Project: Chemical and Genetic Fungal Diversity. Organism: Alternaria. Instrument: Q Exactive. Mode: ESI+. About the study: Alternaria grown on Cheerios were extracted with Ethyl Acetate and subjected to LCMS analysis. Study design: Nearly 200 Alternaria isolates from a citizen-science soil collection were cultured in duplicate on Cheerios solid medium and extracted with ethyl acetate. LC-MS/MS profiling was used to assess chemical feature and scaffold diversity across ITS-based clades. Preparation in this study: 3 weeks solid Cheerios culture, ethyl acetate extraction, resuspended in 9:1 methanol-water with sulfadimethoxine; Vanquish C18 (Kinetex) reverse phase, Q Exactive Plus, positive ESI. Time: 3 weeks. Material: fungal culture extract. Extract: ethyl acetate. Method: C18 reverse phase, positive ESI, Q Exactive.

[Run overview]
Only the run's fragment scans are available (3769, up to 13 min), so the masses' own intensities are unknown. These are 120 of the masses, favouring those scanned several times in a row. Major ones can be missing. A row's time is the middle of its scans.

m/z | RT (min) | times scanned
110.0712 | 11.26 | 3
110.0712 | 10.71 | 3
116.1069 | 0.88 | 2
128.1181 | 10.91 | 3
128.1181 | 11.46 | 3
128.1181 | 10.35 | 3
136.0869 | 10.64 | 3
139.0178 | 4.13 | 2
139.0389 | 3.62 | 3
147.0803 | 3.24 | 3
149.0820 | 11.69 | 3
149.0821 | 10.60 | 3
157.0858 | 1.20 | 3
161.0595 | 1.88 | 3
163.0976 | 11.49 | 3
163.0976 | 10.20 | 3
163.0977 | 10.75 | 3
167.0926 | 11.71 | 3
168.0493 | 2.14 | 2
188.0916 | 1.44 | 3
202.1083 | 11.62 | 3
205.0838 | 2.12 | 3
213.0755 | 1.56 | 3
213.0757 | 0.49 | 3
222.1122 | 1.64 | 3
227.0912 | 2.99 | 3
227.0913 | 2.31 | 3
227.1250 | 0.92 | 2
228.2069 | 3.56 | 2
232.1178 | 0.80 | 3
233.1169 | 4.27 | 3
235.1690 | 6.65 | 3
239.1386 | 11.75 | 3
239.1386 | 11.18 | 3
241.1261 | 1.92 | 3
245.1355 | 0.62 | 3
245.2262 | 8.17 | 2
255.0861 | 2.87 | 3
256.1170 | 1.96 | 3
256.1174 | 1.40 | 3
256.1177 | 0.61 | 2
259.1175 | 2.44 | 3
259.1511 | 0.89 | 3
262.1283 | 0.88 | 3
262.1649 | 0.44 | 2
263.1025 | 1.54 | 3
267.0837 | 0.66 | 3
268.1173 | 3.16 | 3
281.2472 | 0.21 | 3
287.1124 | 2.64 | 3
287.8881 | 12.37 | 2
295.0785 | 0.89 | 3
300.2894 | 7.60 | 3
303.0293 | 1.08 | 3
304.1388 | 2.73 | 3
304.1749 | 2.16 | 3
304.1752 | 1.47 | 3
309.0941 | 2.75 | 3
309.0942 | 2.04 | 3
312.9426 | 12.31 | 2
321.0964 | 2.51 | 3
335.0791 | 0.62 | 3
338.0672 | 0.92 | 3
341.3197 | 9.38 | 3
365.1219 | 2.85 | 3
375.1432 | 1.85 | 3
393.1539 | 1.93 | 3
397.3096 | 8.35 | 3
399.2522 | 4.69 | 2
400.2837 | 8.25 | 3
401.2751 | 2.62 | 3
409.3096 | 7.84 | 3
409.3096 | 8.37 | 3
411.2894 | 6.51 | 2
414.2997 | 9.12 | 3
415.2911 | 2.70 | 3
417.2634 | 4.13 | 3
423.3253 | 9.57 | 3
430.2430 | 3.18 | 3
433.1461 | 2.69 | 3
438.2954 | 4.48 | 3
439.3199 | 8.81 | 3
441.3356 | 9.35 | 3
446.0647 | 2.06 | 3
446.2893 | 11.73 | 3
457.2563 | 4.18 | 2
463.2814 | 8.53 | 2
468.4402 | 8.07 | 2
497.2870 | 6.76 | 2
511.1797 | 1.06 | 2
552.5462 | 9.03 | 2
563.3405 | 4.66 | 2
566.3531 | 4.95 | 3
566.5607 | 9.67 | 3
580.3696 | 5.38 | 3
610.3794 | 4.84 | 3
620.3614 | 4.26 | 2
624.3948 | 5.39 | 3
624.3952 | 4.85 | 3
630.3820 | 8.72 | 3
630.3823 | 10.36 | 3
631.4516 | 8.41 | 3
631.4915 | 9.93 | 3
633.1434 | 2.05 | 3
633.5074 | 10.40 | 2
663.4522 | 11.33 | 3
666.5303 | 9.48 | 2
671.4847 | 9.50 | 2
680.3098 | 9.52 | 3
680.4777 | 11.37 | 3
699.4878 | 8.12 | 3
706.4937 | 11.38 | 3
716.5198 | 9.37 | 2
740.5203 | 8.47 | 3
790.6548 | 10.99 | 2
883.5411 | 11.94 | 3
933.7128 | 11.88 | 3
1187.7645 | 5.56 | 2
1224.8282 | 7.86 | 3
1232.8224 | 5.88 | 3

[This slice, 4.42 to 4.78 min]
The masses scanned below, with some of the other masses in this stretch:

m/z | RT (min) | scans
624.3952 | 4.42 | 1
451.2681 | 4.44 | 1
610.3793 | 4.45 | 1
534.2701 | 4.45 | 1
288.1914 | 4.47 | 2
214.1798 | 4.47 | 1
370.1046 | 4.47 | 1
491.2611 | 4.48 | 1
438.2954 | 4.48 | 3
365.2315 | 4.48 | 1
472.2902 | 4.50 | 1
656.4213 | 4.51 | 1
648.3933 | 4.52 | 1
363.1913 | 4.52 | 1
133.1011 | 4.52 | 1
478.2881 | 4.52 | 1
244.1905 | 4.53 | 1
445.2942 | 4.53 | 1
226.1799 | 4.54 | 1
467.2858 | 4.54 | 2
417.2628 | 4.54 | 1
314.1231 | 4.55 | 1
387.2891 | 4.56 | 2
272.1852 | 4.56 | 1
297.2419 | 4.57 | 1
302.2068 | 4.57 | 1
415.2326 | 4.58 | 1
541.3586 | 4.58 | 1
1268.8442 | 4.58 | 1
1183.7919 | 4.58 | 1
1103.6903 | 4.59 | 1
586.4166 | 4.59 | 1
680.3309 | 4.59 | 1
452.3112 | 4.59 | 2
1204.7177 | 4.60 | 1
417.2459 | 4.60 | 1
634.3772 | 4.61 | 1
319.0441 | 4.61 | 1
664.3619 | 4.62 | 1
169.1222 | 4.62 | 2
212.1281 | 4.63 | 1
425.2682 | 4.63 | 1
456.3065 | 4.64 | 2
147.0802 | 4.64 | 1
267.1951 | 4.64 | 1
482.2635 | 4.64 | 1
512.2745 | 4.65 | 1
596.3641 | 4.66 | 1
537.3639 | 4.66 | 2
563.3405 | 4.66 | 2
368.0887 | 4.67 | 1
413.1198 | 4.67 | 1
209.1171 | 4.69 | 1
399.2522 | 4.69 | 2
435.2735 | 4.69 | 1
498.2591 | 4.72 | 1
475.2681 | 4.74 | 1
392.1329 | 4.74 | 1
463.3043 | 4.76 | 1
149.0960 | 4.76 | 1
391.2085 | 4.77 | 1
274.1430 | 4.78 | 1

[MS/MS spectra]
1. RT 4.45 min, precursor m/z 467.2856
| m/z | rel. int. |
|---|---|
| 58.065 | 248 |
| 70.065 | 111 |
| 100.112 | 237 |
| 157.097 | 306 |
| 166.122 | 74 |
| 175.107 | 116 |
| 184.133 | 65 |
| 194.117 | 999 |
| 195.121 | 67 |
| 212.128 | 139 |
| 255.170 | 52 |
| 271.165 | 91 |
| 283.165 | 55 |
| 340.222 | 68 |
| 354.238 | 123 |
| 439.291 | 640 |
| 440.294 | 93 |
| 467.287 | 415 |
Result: C23H39N4O6+; most likely C23H38N4O6 as [M+H]+. No structure assigned. Likely class: Peptidomimetics.
Peak assignments:
467.287 = precursor
439.291 = C22H39N4O5+ (CO lost)
354.238 = C18H32N3O4+
340.222 = C17H30N3O4+
283.165 = C14H23N2O4+
271.165 = C13H23N2O4+
255.170 = C13H23N2O3+
212.128 = C11H18NO3+
194.117 = C11H16NO2+
184.133 = C10H18NO2+
175.107 = C7H15N2O3+
166.122 = C10H16NO+
157.097 = C7H13N2O2+
100.112 = C6H14N+
70.065 = C4H8N+
58.065 = C3H8N+

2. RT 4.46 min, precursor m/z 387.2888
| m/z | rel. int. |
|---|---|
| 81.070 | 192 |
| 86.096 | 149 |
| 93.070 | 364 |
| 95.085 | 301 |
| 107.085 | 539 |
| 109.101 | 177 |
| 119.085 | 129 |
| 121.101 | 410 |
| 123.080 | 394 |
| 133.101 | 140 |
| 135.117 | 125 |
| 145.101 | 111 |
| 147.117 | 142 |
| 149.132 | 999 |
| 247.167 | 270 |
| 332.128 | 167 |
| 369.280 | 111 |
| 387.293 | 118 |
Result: Low-mass fragments fit 149.132 C11H17+, 147.117 C11H15+, 145.101 C11H13+, 135.117 C10H15+, 133.101 C10H13+, 123.080 C8H11O+, 119.085 C9H11+, 109.101 C8H13+, 107.085 C8H11+, 95.085 C7H11+, 93.070 C7H9+, 86.096 C5H12N+, 81.070 C6H9+.

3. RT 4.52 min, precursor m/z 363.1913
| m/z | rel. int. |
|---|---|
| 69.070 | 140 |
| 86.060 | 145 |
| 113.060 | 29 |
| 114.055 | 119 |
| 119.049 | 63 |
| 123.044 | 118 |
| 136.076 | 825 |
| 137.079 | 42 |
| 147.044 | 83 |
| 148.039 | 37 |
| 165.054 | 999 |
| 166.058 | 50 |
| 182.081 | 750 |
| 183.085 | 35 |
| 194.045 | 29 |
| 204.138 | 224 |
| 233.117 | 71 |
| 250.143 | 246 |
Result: C19H27N2O5+; most likely C19H26N2O5 as [M+H]+. No structure assigned. Likely class: Carboxylic acids and derivatives.
Peak assignments:
250.143 = C14H20NO3+
233.117 = C14H17O3+
204.138 = C13H18NO+
182.081 = C9H12NO3+
165.054 = C9H9O3+
147.044 = C9H7O2+
136.076 = C8H10NO+
123.044 = C7H7O2+
119.049 = C8H7O+
114.055 = C5H8NO2+
86.060 = C4H8NO+
69.070 = C5H9+
Candidates for C19H26N2O5 [M+H]+, with the chance of each:
CC(=O)NC(C)C(=O)NC(Cc1ccc(OCC=C(C)C)cc1)C(=O)O (in silico) 0.21
not listed 0.79

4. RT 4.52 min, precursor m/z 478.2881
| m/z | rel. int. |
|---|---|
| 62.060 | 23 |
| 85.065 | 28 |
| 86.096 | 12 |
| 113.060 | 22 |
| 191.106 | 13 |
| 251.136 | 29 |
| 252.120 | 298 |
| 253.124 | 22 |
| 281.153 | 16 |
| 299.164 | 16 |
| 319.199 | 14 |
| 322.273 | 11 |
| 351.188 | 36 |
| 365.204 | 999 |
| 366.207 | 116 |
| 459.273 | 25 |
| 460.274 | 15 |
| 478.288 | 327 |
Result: C23H41N3NaO6+; most likely C23H41N3O6 as [M+Na]+. No structure assigned. Likely class: Carboxylic acids and derivatives.
Peak assignments:
478.288 = precursor
365.204 = C17H30N2NaO5+
252.120 = C11H19NNaO4+

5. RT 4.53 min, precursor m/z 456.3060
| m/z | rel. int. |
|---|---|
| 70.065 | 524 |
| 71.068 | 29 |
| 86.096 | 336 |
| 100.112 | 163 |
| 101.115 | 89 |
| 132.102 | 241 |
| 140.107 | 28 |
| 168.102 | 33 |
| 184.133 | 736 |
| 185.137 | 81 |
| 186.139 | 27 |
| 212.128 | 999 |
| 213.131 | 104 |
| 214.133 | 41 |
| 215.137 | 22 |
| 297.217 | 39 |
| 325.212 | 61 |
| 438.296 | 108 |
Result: C23H42N3O6+; most likely C23H41N3O6 as [M+H]+. No structure assigned. Likely class: Carboxylic acids and derivatives.
Peak assignments:
438.296 = C23H40N3O5+ (H2O lost)
325.212 = C17H29N2O4+
212.128 = C11H18NO3+
184.133 = C10H18NO2+
132.102 = C6H14NO2+
100.112 = C6H14N+
86.096 = C5H12N+
70.065 = C4H8N+

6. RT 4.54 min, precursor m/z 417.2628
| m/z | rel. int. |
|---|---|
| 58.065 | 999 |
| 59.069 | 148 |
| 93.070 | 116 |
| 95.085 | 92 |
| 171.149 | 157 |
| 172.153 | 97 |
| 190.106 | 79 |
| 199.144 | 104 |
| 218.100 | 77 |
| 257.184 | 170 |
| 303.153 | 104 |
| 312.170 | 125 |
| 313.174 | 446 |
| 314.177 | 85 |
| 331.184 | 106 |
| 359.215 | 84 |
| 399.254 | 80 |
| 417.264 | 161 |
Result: Ion formula C25H37O5+; adduct and structure open. This scan alone may not settle the call. Much of the strong signal is not assigned to this ion.

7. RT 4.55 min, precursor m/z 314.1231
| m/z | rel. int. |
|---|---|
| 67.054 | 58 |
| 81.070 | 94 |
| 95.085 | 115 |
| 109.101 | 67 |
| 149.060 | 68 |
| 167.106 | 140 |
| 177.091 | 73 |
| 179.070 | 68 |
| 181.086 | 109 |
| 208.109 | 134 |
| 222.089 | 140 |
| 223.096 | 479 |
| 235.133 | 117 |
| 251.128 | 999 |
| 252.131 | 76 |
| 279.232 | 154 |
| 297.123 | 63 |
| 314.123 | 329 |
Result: Ion formula probably C14H20NO7+. This ion alone may not settle the call.

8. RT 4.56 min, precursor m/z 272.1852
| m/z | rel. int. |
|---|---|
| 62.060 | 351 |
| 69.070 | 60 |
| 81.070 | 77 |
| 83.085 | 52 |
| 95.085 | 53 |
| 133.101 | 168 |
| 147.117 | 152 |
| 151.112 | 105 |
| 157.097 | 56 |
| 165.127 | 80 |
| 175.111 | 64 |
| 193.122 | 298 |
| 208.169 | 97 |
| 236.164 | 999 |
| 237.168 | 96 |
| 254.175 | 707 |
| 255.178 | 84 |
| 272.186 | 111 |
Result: Tentatively the lipid NAE 12:2;O2 (C14H25NO4, [M+H]+).
Peak assignments:
272.186 = precursor
254.175 = C14H24NO3+ (H2O lost)
236.164 = C14H22NO2+ (2 H2O lost)
208.169 = C13H22NO+ (CH2O2 + H2O lost)
193.122 = C12H17O2+
175.111 = C12H15O+
165.127 = C11H17O+
151.112 = C10H15O+
147.117 = C11H15+
133.101 = C10H13+
95.085 = C7H11+
83.085 = C6H11+
81.070 = C6H9+
69.070 = C5H9+
62.060 = C2H8NO+

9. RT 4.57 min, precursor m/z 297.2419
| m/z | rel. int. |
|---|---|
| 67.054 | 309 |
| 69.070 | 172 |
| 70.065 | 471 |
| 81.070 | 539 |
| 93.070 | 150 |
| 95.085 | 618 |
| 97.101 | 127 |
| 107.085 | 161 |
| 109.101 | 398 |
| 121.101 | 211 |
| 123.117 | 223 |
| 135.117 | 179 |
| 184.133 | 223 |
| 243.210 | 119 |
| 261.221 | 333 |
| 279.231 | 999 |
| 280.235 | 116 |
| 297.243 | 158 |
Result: Precursor loses H2O to 279.231, 2 H2O to 261.221, 3 H2O to 243.210. Low-mass fragments fit 135.117 C10H15+, 123.117 C9H15+, 109.101 C8H13+, 107.085 C8H11+, 97.101 C7H13+, 95.085 C7H11+, 93.070 C7H9+, 81.070 C6H9+, 70.065 C4H8N+, 69.070 C5H9+, 67.054 C5H7+.

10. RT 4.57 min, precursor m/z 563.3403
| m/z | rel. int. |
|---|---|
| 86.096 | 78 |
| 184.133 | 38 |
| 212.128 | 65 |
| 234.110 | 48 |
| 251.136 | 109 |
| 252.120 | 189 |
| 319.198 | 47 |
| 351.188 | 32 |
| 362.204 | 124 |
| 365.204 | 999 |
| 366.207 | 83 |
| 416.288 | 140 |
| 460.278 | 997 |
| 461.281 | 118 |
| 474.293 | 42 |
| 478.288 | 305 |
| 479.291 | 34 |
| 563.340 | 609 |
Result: C27H48N4NaO7+; most likely C27H48N4O7 as [M+Na]+. No structure assigned.
Peak assignments:
563.340 = precursor
478.288 = C23H41N3NaO6+ (C4H7NO lost)
474.293 = C24H41N3NaO5+ (C3H7NO2 lost)
460.278 = C23H39N3NaO5+
416.288 = C22H39N3NaO3+
362.204 = C17H29N3NaO4+
252.120 = C11H19NNaO4+
251.136 = C11H20N2NaO3+
234.110 = C11H17NNaO3+
212.128 = C11H18NO3+
86.096 = C5H12N+

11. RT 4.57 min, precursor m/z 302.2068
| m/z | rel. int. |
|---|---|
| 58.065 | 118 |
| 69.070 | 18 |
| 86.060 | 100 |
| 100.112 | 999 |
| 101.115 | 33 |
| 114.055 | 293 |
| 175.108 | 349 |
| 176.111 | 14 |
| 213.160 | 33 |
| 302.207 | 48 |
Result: C14H28N3O4+; most likely C14H27N3O4 as [M+H]+. No structure assigned.
Peak assignments:
302.207 = precursor
175.108 = C7H15N2O3+
114.055 = C5H8NO2+
100.112 = C6H14N+
86.060 = C4H8NO+
58.065 = C3H8N+

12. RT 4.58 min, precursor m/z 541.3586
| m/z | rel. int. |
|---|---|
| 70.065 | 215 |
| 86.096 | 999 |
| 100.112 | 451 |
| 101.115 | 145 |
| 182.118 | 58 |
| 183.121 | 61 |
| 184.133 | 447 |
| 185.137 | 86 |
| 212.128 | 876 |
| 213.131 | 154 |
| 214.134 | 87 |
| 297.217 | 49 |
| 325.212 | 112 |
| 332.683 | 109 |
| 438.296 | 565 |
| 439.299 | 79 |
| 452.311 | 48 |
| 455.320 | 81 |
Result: Elutes with scan 10, and the two masses fit one molecule, C27H48N4O7, as [M+Na]+ there and [M+H]+ here. The ion is then C27H49N4O7+.
Peak assignments:
452.311 = C24H42N3O5+ (C3H7NO2 lost)
438.296 = C23H40N3O5+
325.212 = C17H29N2O4+
297.217 = C16H29N2O3+
212.128 = C11H18NO3+
184.133 = C10H18NO2+
182.118 = C10H16NO2+
100.112 = C6H14N+
86.096 = C5H12N+
70.065 = C4H8N+

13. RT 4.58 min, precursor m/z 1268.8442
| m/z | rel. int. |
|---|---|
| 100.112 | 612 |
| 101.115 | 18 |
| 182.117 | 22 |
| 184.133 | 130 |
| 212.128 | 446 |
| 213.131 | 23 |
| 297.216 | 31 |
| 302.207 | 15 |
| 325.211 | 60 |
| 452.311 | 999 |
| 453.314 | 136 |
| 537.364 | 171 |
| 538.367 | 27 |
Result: C62H114N11O16+; most likely C31H55N5O8 as [2M+NH4]+. No structure assigned. This ion alone may not settle the call.
Peak assignments:
452.311 = C24H42N3O5+
325.211 = C17H29N2O4+
212.128 = C11H18NO3+
184.133 = C10H18NO2+
100.112 = C6H14N+

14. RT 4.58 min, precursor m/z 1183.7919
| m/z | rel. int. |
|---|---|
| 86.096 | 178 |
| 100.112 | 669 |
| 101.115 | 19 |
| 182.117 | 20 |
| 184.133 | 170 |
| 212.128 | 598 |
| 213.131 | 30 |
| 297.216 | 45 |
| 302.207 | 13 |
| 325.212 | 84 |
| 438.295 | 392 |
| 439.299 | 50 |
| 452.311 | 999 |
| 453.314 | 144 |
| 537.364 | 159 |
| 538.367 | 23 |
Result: Low-mass fragments fit 100.112 C6H14N+, 86.096 C5H12N+.

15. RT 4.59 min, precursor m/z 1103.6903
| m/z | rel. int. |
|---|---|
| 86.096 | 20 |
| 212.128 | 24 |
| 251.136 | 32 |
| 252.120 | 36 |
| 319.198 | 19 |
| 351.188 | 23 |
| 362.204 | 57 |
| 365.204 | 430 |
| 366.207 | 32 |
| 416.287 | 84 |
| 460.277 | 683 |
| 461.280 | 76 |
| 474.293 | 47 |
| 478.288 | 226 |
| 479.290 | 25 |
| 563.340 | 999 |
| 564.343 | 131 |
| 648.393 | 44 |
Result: Elutes with scan 10, and together they fit one molecule, C27H48N4O7, as [M+Na]+ there and [2M+Na]+ here. So this ion is probably C54H96N8NaO14+.

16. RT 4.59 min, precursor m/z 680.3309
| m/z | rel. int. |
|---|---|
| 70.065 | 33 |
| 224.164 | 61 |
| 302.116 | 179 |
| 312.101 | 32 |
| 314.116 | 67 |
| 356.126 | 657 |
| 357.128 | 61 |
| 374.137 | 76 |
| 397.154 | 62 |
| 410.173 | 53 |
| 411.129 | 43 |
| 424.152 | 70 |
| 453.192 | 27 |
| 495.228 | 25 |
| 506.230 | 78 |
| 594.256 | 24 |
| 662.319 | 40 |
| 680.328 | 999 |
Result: Level 4: C33H42FN9O6 | [M+H]+.
Peak assignments:
680.328 = precursor
662.319 = C33H41FN9O5+ (H2O lost)
506.230 = C26H29FN7O3+
424.152 = C20H19FN7O3+
411.129 = C20H19N4O6+
302.116 = C13H13FN7O+
224.164 = C13H22NO2+
70.065 = C4H8N+

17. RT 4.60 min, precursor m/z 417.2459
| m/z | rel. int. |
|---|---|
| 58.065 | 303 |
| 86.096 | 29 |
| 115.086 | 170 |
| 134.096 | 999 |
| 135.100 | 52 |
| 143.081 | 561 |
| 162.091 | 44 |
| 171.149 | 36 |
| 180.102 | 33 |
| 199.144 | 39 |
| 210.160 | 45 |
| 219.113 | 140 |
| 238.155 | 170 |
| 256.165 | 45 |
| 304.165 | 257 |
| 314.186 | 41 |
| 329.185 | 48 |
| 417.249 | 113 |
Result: Low-mass fragments fit 143.081 C6H11N2O2+, 134.096 C9H12N+, 115.086 C5H11N2O+, 58.065 C3H8N+.

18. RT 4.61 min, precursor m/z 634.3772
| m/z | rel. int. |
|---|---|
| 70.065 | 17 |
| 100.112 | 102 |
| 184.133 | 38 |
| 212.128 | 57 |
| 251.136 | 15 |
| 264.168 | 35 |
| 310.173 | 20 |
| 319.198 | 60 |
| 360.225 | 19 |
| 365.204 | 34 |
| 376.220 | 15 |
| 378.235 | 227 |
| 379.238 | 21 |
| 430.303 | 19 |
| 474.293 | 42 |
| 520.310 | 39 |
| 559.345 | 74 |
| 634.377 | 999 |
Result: C30H53N5NaO8+; most likely C30H53N5O8 as [M+Na]+. No structure assigned.
Peak assignments:
634.377 = precursor
559.345 = C28H48N4NaO6+ (C2H5NO2 lost)
520.310 = C24H43N5NaO6+
360.225 = C18H31N3NaO3+
310.173 = C13H25N3NaO4+
264.168 = C12H23N3NaO2+
251.136 = C11H20N2NaO3+
212.128 = C11H18NO3+
184.133 = C10H18NO2+
100.112 = C6H14N+
70.065 = C4H8N+

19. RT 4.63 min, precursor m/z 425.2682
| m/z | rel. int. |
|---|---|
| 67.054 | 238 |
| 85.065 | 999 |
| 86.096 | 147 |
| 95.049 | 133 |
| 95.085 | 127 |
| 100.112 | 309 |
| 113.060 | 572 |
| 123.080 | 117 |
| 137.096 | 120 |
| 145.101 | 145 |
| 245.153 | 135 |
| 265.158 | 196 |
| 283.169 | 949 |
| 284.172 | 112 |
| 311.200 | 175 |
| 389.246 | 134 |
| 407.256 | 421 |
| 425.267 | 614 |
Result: Low-mass fragments fit 145.101 C11H13+, 137.096 C9H13O+, 123.080 C8H11O+, 113.060 C6H9O2+, 100.112 C6H14N+, 95.085 C7H11+, 95.049 C6H7O+, 86.096 C5H12N+, 85.065 C5H9O+, 67.054 C5H7+.

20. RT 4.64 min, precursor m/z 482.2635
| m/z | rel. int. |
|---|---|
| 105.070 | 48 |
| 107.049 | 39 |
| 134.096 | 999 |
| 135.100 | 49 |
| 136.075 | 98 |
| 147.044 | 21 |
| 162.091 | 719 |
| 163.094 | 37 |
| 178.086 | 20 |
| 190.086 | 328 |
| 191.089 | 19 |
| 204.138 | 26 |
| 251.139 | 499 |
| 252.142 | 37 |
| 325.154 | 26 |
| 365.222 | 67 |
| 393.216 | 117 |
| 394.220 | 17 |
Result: C27H36N3O5+; most likely C27H35N3O5 as [M+H]+. No structure assigned. Likely class: Carboxylic acids and derivatives.
Peak assignments:
393.216 = C24H29N2O3+ (C3H7NO2 lost)
365.222 = C23H29N2O2+
251.139 = C13H19N2O3+
190.086 = C11H12NO2+
162.091 = C10H12NO+
136.075 = C8H10NO+
134.096 = C9H12N+
105.070 = C8H9+

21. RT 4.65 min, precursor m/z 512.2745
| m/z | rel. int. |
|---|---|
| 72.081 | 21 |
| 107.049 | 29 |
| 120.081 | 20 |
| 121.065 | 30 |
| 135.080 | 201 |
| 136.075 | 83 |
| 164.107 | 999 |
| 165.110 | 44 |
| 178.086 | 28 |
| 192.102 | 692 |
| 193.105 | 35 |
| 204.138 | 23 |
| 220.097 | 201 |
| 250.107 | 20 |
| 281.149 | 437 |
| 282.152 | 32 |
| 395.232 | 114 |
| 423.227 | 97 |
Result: C28H38N3O6+; most likely C28H37N3O6 as [M+H]+. No structure assigned. Likely class: Carboxylic acids and derivatives.
Peak assignments:
423.227 = C25H31N2O4+ (C3H7NO2 lost)
395.232 = C24H31N2O3+
281.149 = C14H21N2O4+
220.097 = C12H14NO3+
192.102 = C11H14NO2+
164.107 = C10H14NO+
136.075 = C8H10NO+
135.080 = C9H11O+

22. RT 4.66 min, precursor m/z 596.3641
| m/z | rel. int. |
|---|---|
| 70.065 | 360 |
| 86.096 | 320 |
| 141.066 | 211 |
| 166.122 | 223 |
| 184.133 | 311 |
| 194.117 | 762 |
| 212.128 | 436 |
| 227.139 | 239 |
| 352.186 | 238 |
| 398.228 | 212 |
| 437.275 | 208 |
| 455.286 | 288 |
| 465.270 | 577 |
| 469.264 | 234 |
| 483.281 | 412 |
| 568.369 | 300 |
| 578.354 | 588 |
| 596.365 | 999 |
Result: C29H50N5O8+; most likely C29H49N5O8 as [M+H]+. No structure assigned. Likely class: Peptidomimetics.
Peak assignments:
596.365 = precursor
578.354 = C29H48N5O7+ (H2O lost)
568.369 = C28H50N5O7+ (CO lost)
483.281 = C23H39N4O7+
469.264 = C22H37N4O7+
465.270 = C23H37N4O6+
455.286 = C22H39N4O6+
437.275 = C22H37N4O5+
398.228 = C19H32N3O6+
352.186 = C17H26N3O5+
227.139 = C11H19N2O3+
212.128 = C11H18NO3+
194.117 = C11H16NO2+
184.133 = C10H18NO2+
166.122 = C10H16NO+
141.066 = C6H9N2O2+
86.096 = C5H12N+
70.065 = C4H8N+
Candidates for C29H49N5O8 [M+H]+, with the chance of each:
CCC(C)C1NC(=O)C2CCCN2C(=O)C(CC(C)C)OC(=O)CCNC(=O)C(CO)NC(=O)C(C(C)C)N(C)C1=O (in silico) 0.07
CCC(C)C1NC(=O)C2CCCN2C(=O)C(C(C)CC)OC(=O)CCNC(=O)C(CO)NC(=O)C(C(C)C)N(C)C1=O (in silico) 0.05
not listed 0.88

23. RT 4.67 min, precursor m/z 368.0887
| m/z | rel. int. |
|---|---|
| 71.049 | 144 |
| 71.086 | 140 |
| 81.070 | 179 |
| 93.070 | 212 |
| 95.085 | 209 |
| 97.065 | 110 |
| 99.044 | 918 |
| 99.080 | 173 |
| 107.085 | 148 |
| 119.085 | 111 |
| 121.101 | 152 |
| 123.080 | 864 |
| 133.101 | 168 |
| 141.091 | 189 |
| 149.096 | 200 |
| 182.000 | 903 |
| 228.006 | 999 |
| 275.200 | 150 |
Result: Low-mass fragments fit 149.096 C10H13O+, 141.091 C8H13O2+, 133.101 C10H13+, 123.080 C8H11O+, 119.085 C9H11+, 107.085 C8H11+, 99.080 C6H11O+, 99.044 C5H7O2+, 97.065 C6H9O+, 95.085 C7H11+, 93.070 C7H9+, 81.070 C6H9+, 71.086 C5H11+, 71.049 C4H7O+.

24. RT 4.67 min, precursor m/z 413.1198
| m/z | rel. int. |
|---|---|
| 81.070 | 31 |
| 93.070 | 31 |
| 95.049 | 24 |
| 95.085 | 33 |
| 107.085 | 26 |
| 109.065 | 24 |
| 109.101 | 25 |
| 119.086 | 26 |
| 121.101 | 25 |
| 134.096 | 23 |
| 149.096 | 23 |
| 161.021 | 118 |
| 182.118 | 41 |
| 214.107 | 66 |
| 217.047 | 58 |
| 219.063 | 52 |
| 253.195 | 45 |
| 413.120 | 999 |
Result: Low-mass fragments fit 149.096 C10H13O+, 134.096 C9H12N+, 119.086 C9H11+, 109.101 C8H13+, 109.065 C7H9O+, 107.085 C8H11+, 95.085 C7H11+, 95.049 C6H7O+, 93.070 C7H9+, 81.070 C6H9+.

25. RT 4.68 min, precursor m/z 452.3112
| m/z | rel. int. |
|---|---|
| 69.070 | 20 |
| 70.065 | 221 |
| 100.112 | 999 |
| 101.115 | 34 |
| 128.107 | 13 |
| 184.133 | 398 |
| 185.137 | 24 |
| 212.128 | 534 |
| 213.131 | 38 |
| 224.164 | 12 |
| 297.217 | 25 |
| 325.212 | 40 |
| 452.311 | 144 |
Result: C24H42N3O5+; most likely C24H41N3O5 as [M+H]+. No structure assigned. Likely class: Peptidomimetics.
Peak assignments:
452.311 = precursor
212.128 = C11H18NO3+
184.133 = C10H18NO2+
100.112 = C6H14N+
70.065 = C4H8N+

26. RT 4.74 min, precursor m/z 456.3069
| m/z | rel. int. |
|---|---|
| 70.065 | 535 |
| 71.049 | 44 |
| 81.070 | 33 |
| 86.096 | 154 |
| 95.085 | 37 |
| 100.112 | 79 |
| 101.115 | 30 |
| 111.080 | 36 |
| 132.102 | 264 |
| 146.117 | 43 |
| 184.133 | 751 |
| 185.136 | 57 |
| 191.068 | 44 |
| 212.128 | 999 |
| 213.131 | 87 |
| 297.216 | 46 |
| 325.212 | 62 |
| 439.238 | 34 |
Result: C23H42N3O6+; most likely C23H41N3O6 as [M+H]+. No structure assigned. Likely class: Carboxylic acids and derivatives.
Peak assignments:
325.212 = C17H29N2O4+
297.216 = C16H29N2O3+
212.128 = C11H18NO3+
184.133 = C10H18NO2+
146.117 = C7H16NO2+
132.102 = C6H14NO2+
100.112 = C6H14N+
86.096 = C5H12N+
71.049 = C4H7O+
70.065 = C4H8N+

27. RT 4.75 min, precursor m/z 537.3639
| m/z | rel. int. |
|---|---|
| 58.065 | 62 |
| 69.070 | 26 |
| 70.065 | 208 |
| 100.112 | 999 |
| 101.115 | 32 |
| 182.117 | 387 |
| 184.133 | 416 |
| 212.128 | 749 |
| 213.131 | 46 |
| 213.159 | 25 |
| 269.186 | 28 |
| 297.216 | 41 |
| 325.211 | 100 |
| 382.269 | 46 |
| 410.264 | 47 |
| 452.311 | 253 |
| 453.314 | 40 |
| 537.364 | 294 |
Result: C28H49N4O6+; most likely C28H48N4O6 as [M+H]+. No structure assigned. Likely class: Peptidomimetics.
Peak assignments:
537.364 = precursor
452.311 = C24H42N3O5+ (C4H7NO lost)
410.264 = C21H36N3O5+
382.269 = C20H36N3O4+
325.211 = C17H29N2O4+
297.216 = C16H29N2O3+
212.128 = C11H18NO3+
184.133 = C10H18NO2+
182.117 = C10H16NO2+
100.112 = C6H14N+
70.065 = C4H8N+
58.065 = C3H8N+

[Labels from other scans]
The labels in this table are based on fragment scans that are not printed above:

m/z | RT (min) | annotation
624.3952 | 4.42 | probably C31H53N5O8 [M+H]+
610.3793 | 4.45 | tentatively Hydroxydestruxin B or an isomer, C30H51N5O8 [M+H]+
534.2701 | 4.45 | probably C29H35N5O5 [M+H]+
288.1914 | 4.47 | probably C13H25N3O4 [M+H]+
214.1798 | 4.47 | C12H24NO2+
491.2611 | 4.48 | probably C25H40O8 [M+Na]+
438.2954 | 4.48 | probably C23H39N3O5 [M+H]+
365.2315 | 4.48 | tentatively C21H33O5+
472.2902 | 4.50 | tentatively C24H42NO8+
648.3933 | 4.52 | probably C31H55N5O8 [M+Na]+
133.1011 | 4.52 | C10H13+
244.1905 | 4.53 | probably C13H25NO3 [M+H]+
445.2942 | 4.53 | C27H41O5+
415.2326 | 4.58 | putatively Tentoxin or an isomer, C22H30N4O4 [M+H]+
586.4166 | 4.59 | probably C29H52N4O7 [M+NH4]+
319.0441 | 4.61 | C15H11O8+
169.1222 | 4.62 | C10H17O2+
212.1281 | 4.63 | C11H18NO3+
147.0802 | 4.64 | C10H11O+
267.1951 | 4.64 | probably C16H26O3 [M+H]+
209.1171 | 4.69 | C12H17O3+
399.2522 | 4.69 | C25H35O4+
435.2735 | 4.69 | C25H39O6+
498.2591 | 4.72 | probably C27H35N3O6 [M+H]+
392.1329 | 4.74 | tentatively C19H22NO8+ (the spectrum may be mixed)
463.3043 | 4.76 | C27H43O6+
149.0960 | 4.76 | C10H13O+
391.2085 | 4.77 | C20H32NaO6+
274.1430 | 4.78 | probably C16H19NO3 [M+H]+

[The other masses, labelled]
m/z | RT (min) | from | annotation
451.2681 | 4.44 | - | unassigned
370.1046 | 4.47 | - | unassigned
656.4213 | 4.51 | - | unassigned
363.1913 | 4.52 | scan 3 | probably C19H26N2O5 [M+H]+
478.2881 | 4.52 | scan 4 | probably C23H41N3O6 [M+Na]+
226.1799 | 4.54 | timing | probably [M+H-H2O]+ of the molecule that gives 244.1905 (C13H25NO3)
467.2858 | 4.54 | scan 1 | probably C23H38N4O6 [M+H]+
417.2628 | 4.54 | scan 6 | probably C25H37O5+ (the spectrum may be mixed)
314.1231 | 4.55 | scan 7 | tentatively C14H20NO7+
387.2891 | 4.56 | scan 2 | unassigned
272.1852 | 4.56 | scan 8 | tentatively NAE 12:2;O2, C14H25NO4 [M+H]+
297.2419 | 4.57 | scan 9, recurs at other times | unassigned (perhaps background, or a peak's tail)
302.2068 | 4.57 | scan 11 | probably C14H27N3O4 [M+H]+
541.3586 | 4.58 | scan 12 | probably C27H48N4O7 [M+H]+
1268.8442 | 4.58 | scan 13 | probably C31H55N5O8 [2M+NH4]+
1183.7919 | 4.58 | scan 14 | unassigned
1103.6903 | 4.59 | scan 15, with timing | probably [2M+Na]+ of the molecule that gives 541.3586 (C27H48N4O7)
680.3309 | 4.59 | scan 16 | probably C33H42FN9O6 [M+H]+
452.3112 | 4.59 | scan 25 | probably C24H41N3O5 [M+H]+
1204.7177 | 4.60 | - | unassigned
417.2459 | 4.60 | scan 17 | unassigned
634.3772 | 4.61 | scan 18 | probably C30H53N5O8 [M+Na]+
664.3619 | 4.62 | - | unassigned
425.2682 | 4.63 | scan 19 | unassigned
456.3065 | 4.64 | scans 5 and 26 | probably C23H41N3O6 [M+H]+
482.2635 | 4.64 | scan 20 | probably C27H35N3O5 [M+H]+
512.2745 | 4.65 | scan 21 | probably C28H37N3O6 [M+H]+
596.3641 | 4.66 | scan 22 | probably C29H49N5O8 [M+H]+
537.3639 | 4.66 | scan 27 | probably C28H48N4O6 [M+H]+
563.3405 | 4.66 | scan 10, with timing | probably [M+Na]+ of the molecule that gives 541.3586 (C27H48N4O7)
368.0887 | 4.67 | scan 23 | unassigned
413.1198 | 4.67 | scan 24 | unassigned
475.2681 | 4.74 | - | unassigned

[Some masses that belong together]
- At 4.53 min, 2 masses probably come from one molecule, C13H25NO3: 244.1905 [M+H]+ and 226.1799 [M+H-H2O]+.
- At 4.58 min, 3 masses probably come from one molecule, C27H48N4O7: 541.3586 [M+H]+, 563.3405 [M+Na]+ and 1103.6903 [2M+Na]+.